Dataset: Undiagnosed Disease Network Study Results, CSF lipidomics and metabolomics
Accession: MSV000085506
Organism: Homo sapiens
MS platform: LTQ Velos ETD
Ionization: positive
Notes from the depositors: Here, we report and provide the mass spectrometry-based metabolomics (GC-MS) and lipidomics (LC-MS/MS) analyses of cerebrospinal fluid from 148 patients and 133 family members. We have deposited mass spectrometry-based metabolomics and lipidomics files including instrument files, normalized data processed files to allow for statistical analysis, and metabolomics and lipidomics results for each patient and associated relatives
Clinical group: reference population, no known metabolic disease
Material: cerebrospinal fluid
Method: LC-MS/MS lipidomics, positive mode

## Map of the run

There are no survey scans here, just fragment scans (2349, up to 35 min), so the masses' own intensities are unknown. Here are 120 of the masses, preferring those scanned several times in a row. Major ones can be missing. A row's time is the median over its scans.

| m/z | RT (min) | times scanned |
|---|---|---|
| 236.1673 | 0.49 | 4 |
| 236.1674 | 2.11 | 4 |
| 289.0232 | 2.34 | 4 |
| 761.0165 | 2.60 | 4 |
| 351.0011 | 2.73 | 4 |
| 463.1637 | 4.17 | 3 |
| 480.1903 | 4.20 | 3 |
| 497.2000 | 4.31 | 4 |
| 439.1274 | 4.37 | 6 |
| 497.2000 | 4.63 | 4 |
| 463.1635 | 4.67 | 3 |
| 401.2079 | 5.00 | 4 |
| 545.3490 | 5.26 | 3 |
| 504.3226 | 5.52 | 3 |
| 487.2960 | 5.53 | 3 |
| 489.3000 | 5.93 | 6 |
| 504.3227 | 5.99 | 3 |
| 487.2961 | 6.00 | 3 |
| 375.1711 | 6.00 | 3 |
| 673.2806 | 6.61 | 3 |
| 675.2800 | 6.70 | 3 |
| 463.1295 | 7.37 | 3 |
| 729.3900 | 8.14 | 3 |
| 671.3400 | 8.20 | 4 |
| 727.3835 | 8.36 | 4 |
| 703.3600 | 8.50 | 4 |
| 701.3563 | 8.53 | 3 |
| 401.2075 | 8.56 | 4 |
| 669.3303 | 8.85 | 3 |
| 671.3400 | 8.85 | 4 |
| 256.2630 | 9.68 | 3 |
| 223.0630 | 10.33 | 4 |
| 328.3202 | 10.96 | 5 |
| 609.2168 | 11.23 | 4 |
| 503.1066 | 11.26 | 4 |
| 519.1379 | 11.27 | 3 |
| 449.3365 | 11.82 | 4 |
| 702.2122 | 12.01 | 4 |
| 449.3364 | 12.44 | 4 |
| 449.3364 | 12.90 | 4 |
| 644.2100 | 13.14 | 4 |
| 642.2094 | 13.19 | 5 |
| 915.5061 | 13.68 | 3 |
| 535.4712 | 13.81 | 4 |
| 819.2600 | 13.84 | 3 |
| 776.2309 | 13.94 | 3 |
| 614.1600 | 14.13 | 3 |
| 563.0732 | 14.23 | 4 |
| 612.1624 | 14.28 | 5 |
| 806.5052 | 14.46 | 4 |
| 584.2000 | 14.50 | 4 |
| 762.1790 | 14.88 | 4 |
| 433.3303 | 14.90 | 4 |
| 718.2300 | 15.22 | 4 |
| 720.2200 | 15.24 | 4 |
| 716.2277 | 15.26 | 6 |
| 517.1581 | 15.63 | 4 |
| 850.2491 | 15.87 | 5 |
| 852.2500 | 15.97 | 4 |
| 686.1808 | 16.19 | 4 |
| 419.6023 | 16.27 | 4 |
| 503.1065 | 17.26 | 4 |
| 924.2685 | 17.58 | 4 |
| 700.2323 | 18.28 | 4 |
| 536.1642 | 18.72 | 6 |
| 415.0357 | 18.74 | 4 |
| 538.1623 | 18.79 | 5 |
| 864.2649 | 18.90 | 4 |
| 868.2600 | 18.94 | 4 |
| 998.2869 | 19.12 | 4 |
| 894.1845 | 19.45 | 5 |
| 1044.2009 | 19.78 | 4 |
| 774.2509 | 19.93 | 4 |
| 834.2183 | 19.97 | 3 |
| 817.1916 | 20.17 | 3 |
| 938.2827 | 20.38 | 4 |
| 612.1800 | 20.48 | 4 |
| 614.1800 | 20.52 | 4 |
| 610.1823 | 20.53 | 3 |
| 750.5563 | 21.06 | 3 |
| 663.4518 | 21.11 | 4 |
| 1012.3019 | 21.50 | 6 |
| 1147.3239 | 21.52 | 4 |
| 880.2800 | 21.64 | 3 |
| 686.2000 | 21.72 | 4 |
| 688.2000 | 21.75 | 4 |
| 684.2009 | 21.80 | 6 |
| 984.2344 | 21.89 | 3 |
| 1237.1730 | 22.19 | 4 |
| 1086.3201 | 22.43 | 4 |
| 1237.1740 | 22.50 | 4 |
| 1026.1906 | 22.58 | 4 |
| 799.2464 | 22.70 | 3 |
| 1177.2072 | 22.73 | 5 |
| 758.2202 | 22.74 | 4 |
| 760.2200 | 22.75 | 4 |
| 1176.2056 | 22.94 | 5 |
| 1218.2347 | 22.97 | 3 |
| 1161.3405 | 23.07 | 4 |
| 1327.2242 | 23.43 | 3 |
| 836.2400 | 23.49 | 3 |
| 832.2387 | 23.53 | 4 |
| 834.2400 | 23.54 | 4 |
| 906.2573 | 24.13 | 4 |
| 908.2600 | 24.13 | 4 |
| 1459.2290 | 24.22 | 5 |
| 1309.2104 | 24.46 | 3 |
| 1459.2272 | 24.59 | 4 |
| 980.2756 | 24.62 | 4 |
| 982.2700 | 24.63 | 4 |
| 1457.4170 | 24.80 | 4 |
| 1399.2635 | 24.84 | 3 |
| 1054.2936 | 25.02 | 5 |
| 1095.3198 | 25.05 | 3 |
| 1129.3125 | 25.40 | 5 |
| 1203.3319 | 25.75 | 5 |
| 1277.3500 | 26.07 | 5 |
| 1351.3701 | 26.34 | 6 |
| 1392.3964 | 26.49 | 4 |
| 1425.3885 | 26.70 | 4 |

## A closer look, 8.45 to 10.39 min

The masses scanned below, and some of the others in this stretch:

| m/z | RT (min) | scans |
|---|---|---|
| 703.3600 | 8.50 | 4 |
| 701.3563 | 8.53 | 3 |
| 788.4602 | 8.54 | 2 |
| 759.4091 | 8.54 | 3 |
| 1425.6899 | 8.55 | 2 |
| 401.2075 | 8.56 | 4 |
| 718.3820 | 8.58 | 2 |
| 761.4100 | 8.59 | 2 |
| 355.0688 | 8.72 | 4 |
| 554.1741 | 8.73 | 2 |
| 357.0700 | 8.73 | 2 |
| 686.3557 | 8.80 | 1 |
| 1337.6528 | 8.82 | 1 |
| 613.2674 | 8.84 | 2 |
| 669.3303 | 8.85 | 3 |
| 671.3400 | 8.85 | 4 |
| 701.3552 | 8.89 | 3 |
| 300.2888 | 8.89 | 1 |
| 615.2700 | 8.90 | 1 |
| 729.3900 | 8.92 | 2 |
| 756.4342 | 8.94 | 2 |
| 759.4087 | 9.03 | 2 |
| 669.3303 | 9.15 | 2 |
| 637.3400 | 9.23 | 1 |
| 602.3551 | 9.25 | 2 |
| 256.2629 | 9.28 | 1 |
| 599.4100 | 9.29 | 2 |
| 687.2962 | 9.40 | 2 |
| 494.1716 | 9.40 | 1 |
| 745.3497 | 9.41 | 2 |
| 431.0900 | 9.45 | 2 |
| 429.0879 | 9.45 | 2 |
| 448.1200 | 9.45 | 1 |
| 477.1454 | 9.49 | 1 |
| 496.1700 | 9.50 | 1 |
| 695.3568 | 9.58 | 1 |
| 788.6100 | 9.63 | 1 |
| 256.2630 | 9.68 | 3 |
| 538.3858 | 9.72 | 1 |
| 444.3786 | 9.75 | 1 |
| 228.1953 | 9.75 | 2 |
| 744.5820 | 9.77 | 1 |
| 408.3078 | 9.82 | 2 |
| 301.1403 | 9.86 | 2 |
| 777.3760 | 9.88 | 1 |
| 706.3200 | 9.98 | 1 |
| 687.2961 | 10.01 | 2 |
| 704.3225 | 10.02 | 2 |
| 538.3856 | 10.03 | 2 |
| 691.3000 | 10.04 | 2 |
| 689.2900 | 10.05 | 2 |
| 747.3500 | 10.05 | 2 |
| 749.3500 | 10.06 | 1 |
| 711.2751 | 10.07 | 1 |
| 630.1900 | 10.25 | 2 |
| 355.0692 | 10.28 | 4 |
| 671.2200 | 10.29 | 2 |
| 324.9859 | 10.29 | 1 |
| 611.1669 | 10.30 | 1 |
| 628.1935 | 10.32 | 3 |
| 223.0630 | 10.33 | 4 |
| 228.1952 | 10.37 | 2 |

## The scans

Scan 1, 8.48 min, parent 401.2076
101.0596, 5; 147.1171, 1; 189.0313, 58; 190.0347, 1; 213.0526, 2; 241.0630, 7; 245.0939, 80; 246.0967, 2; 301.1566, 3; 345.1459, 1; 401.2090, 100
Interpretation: Tentative formulas, best first: C22H29N2O5+ 0.60. Top candidate: [M+H]+ of C22H28N2O5. If C22H29N2O5+: fragments: 245.0939 C13H13N2O3+, 241.0630 C13H9N2O3+, 189.0313 C9H5N2O3+, 101.0596 C5H9O2+.

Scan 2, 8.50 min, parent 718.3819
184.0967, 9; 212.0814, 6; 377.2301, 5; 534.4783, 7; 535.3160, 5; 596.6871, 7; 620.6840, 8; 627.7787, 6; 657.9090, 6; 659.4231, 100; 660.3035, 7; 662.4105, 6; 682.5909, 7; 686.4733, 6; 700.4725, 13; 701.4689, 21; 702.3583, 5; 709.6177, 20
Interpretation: Ion formula probably C35H62NO10P2+. This ion alone may not settle the call. Some main peaks are unassigned, so the spectrum may be mixed.

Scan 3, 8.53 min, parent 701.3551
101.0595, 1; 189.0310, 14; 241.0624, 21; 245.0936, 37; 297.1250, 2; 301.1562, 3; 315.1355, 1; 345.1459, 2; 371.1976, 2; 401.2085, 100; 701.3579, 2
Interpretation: Ion formula probably C35H59O10P2+.
Annotated peaks: 701.3579 = C35H59O10P2+ precursor; 401.2085 = C20H34O6P+; 245.0936 = C11H18O4P+; 241.0624 = C11H14O4P+; 189.0310 = C7H10O4P+

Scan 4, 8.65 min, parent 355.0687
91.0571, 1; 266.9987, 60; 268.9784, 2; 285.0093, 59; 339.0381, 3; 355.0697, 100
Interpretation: Reads as siloxane background ion.

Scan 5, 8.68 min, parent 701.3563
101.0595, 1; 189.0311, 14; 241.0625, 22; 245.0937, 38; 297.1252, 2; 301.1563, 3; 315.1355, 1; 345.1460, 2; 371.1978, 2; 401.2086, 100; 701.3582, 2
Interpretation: Ion formula probably C35H59O10P2+.
Annotated peaks: 701.3582 = C35H59O10P2+ precursor; 401.2086 = C20H34O6P+; 245.0937 = C11H18O4P+; 241.0625 = C11H14O4P+; 189.0311 = C7H10O4P+

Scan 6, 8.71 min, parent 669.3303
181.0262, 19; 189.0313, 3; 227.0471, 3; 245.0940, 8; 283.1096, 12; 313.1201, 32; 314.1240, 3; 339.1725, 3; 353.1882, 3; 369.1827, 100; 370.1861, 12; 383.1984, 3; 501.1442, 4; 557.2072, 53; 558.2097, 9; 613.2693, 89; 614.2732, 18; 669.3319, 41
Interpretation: Neutral losses: C4H8 to 613.2693. Tentative formulas, best first: C41H46N2NaO5+ 0.24.

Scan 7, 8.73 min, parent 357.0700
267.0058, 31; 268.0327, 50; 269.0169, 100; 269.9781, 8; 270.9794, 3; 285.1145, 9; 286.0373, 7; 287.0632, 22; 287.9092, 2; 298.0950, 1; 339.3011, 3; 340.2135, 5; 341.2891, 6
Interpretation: Tentative formulas, best first: C15H14N2NaO7+ 0.14.

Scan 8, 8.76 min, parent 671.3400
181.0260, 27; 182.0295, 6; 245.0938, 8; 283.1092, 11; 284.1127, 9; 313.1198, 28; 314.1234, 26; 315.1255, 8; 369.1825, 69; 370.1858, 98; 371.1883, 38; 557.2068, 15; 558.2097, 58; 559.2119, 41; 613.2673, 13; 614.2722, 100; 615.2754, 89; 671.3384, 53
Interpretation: Neutral losses: C4H8 to 615.2754. Tentative formulas, best first: C35H52NaO11+ 0.08.

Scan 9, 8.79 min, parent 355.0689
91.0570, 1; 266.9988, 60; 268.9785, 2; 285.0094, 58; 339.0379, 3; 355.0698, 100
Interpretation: Reads as siloxane background ion.

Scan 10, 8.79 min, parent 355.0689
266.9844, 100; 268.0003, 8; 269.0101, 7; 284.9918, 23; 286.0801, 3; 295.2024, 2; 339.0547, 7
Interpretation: Reads as siloxane background ion. This scan alone may not settle the call.

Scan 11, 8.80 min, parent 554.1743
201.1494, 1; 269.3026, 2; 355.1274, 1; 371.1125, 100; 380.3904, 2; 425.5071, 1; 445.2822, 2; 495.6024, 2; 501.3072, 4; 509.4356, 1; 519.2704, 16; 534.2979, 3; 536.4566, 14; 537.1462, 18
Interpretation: Neutral losses: NH3 to 537.1462. Tentative formulas, best first: C21H32NO16+ 0.31; C31H28N3O5S+ 0.19.

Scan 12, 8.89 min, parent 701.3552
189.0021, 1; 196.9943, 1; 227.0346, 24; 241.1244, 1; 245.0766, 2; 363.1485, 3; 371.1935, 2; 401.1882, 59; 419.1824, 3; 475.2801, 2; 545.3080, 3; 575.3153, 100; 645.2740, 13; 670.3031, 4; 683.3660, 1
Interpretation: Ion formula probably C35H59O10P2+. This scan alone may not settle the call.
Annotated peaks: 227.0346 = C13H7O4+

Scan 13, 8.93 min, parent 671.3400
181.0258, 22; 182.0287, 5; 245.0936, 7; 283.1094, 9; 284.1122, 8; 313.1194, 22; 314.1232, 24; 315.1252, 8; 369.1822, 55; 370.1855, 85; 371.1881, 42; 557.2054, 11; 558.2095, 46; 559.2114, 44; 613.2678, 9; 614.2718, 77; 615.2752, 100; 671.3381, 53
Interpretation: Neutral losses: C4H8 to 615.2752. Tentative formulas, best first: C35H52NaO11+ 0.16.

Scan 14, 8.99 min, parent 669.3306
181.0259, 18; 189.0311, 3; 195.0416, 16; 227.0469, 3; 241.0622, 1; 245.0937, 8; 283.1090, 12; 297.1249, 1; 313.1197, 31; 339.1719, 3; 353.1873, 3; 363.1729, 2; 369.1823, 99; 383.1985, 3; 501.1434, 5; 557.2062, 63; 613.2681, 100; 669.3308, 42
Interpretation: Neutral losses: C4H8 to 613.2681. Tentative formulas, best first: C41H46N2NaO5+ 0.23.

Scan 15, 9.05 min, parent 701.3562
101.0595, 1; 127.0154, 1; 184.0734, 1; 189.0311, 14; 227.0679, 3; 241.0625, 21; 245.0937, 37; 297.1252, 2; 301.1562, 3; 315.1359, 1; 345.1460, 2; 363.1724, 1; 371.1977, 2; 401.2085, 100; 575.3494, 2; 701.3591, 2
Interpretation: Ion formula probably C35H59O10P2+.
Annotated peaks: 701.3591 = C35H59O10P2+ precursor; 401.2085 = C20H34O6P+; 245.0937 = C11H18O4P+; 241.0625 = C11H14O4P+; 189.0311 = C7H10O4P+

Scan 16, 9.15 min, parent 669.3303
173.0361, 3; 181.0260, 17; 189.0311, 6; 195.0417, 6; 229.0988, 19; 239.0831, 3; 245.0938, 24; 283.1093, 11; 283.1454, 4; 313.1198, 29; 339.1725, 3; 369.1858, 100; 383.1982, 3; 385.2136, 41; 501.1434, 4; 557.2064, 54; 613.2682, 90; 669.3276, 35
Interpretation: Neutral losses: C4H8 to 613.2682. Tentative formulas, best first: C41H46N2NaO5+ 0.23.

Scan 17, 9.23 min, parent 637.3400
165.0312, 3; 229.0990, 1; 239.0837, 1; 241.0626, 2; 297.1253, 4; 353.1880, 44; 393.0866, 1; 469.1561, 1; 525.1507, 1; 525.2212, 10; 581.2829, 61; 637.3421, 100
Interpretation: Tentative formulas, best first: C34H55O7P2+ 0.20.

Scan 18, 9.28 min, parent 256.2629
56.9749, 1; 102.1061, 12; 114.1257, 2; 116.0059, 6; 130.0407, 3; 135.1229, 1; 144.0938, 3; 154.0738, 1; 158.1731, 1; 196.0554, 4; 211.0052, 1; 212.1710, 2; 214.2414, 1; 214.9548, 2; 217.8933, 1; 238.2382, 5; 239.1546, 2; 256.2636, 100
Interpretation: Ion formula probably C16H34NO+. This scan alone may not settle the call.

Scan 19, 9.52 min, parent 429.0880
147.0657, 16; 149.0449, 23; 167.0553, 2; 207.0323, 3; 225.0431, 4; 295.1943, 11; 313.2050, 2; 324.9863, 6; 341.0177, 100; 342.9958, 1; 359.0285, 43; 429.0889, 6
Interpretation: Reads as siloxane background ion.

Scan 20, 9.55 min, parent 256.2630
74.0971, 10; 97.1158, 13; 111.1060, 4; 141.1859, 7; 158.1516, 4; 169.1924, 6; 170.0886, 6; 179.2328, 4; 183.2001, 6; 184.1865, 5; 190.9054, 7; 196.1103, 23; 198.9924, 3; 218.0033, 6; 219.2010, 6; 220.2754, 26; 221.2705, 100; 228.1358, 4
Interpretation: Ion formula probably C16H34NO+. This scan alone may not settle the call. Some main peaks are unassigned, so the spectrum may be mixed.

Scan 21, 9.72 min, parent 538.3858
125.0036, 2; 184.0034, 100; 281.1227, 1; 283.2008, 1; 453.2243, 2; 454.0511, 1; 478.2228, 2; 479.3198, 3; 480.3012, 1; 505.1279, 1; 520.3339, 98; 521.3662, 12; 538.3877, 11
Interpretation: Composition C27H57NO7P+; not identified further. This scan alone may not settle the call.

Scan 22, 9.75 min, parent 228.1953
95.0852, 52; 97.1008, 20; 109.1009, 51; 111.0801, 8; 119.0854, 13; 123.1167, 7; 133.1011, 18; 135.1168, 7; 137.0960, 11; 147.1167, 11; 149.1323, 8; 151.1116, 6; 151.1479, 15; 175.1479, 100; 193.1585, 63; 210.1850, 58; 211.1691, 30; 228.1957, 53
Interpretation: Composition C13H26NO2+; not identified further. Likely class: Fatty Acyls. This scan alone may not settle the call.
Annotated peaks: 228.1957 = C13H26NO2+ precursor; 211.1691 = C13H23O2+; 210.1850 = C13H24NO+; 193.1585 = C13H21O+; 175.1479 = C13H19+; 151.1479 = C11H19+; 151.1116 = C10H15O+; 149.1323 = C11H17+; 147.1167 = C11H15+; 135.1168 = C10H15+; 133.1011 = C10H13+; 123.1167 = C9H15+; 119.0854 = C9H11+; 111.0801 = C7H11O+; 109.1009 = C8H13+; 97.1008 = C7H13+; 95.0852 = C7H11+

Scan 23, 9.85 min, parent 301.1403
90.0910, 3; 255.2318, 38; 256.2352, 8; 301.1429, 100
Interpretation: Composition C16H22NaO4+; not identified further. This ion alone may not settle the call.

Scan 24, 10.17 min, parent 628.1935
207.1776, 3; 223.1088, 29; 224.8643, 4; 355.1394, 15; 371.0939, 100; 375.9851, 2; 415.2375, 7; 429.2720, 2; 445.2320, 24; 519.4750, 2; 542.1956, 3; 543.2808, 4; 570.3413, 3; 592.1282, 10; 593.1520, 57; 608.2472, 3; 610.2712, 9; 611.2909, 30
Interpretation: Tentative formulas, best first: C30H36ClNNaO10+ 0.09.

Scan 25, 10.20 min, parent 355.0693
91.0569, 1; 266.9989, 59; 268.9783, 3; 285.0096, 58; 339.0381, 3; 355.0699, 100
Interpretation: Reads as siloxane background ion.

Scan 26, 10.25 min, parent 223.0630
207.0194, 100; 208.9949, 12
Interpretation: Ion formula probably C11H12ClN2O+. This scan alone may not settle the call. Some main peaks are unassigned, so the spectrum may be mixed.

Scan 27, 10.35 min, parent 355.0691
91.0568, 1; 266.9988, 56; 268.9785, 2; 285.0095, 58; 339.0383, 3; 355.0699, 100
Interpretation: Reads as siloxane background ion.

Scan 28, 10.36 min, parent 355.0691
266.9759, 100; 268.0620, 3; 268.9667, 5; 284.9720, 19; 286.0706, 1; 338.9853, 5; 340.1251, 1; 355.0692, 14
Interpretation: Reads as siloxane background ion. This scan alone may not settle the call.

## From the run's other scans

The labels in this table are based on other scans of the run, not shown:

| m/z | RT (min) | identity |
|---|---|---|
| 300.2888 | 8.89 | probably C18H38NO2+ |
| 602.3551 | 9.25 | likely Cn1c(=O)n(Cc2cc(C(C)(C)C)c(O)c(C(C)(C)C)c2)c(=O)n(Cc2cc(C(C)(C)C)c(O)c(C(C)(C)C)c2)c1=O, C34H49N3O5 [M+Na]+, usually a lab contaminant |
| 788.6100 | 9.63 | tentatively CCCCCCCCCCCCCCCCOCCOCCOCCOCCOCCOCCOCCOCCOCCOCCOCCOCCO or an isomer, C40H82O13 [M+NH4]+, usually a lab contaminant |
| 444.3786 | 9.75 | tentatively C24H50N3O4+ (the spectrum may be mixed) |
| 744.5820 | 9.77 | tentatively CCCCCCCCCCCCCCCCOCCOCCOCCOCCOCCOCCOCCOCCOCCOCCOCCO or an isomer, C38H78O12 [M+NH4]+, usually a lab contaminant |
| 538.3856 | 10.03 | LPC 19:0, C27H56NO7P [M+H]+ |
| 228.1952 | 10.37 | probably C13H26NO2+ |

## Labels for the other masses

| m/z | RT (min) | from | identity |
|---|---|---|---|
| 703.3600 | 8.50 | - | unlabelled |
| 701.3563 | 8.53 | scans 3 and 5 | tentatively C35H59O10P2+ |
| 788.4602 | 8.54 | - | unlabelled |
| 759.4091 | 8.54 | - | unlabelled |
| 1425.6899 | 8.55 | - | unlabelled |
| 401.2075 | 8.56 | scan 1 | unlabelled |
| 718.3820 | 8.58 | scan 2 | tentatively C35H62NO10P2+ (the spectrum may be mixed) |
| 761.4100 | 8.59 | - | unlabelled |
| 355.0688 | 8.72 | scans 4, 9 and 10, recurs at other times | probably a siloxane background ion (perhaps background, or a peak's tail) |
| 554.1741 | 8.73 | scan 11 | unlabelled |
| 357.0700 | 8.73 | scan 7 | unlabelled |
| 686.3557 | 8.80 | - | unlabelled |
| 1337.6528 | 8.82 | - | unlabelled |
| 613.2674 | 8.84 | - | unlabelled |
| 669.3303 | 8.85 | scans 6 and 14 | unlabelled |
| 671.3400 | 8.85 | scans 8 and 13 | unlabelled |
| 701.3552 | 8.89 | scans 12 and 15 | tentatively C35H59O10P2+ |
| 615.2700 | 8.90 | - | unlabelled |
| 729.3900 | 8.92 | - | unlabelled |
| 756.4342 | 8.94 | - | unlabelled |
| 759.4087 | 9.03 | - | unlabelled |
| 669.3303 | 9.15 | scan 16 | unlabelled |
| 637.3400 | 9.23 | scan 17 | unlabelled |
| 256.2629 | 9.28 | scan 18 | tentatively C16H34NO+ |
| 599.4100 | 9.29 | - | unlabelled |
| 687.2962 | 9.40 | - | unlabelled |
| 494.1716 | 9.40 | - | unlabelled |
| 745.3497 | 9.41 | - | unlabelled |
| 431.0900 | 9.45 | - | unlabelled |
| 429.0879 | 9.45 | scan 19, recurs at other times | probably a siloxane background ion (perhaps background, or a peak's tail) |
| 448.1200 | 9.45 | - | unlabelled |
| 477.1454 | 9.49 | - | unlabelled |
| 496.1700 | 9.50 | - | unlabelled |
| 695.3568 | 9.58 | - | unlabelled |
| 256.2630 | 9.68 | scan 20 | tentatively C16H34NO+ (the spectrum may be mixed) |
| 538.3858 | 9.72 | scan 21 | probably C27H57NO7P+ |
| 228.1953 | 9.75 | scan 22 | probably C13H26NO2+ |
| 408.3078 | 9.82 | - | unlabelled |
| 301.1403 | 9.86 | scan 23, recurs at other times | probably C16H22NaO4+ (perhaps background, or a peak's tail) |
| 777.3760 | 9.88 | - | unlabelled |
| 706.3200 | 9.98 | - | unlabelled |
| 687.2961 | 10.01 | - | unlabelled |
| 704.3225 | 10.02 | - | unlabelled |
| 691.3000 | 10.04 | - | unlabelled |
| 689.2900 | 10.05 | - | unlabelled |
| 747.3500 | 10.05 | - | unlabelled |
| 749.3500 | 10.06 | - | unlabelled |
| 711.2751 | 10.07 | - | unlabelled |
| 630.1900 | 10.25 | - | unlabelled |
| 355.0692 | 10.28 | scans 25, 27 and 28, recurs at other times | probably a siloxane background ion (perhaps background, or a peak's tail) |
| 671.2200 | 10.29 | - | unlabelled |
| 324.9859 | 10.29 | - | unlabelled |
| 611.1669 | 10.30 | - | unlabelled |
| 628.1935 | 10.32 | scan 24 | unlabelled |
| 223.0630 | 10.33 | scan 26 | tentatively C11H12ClN2O+ (the spectrum may be mixed) |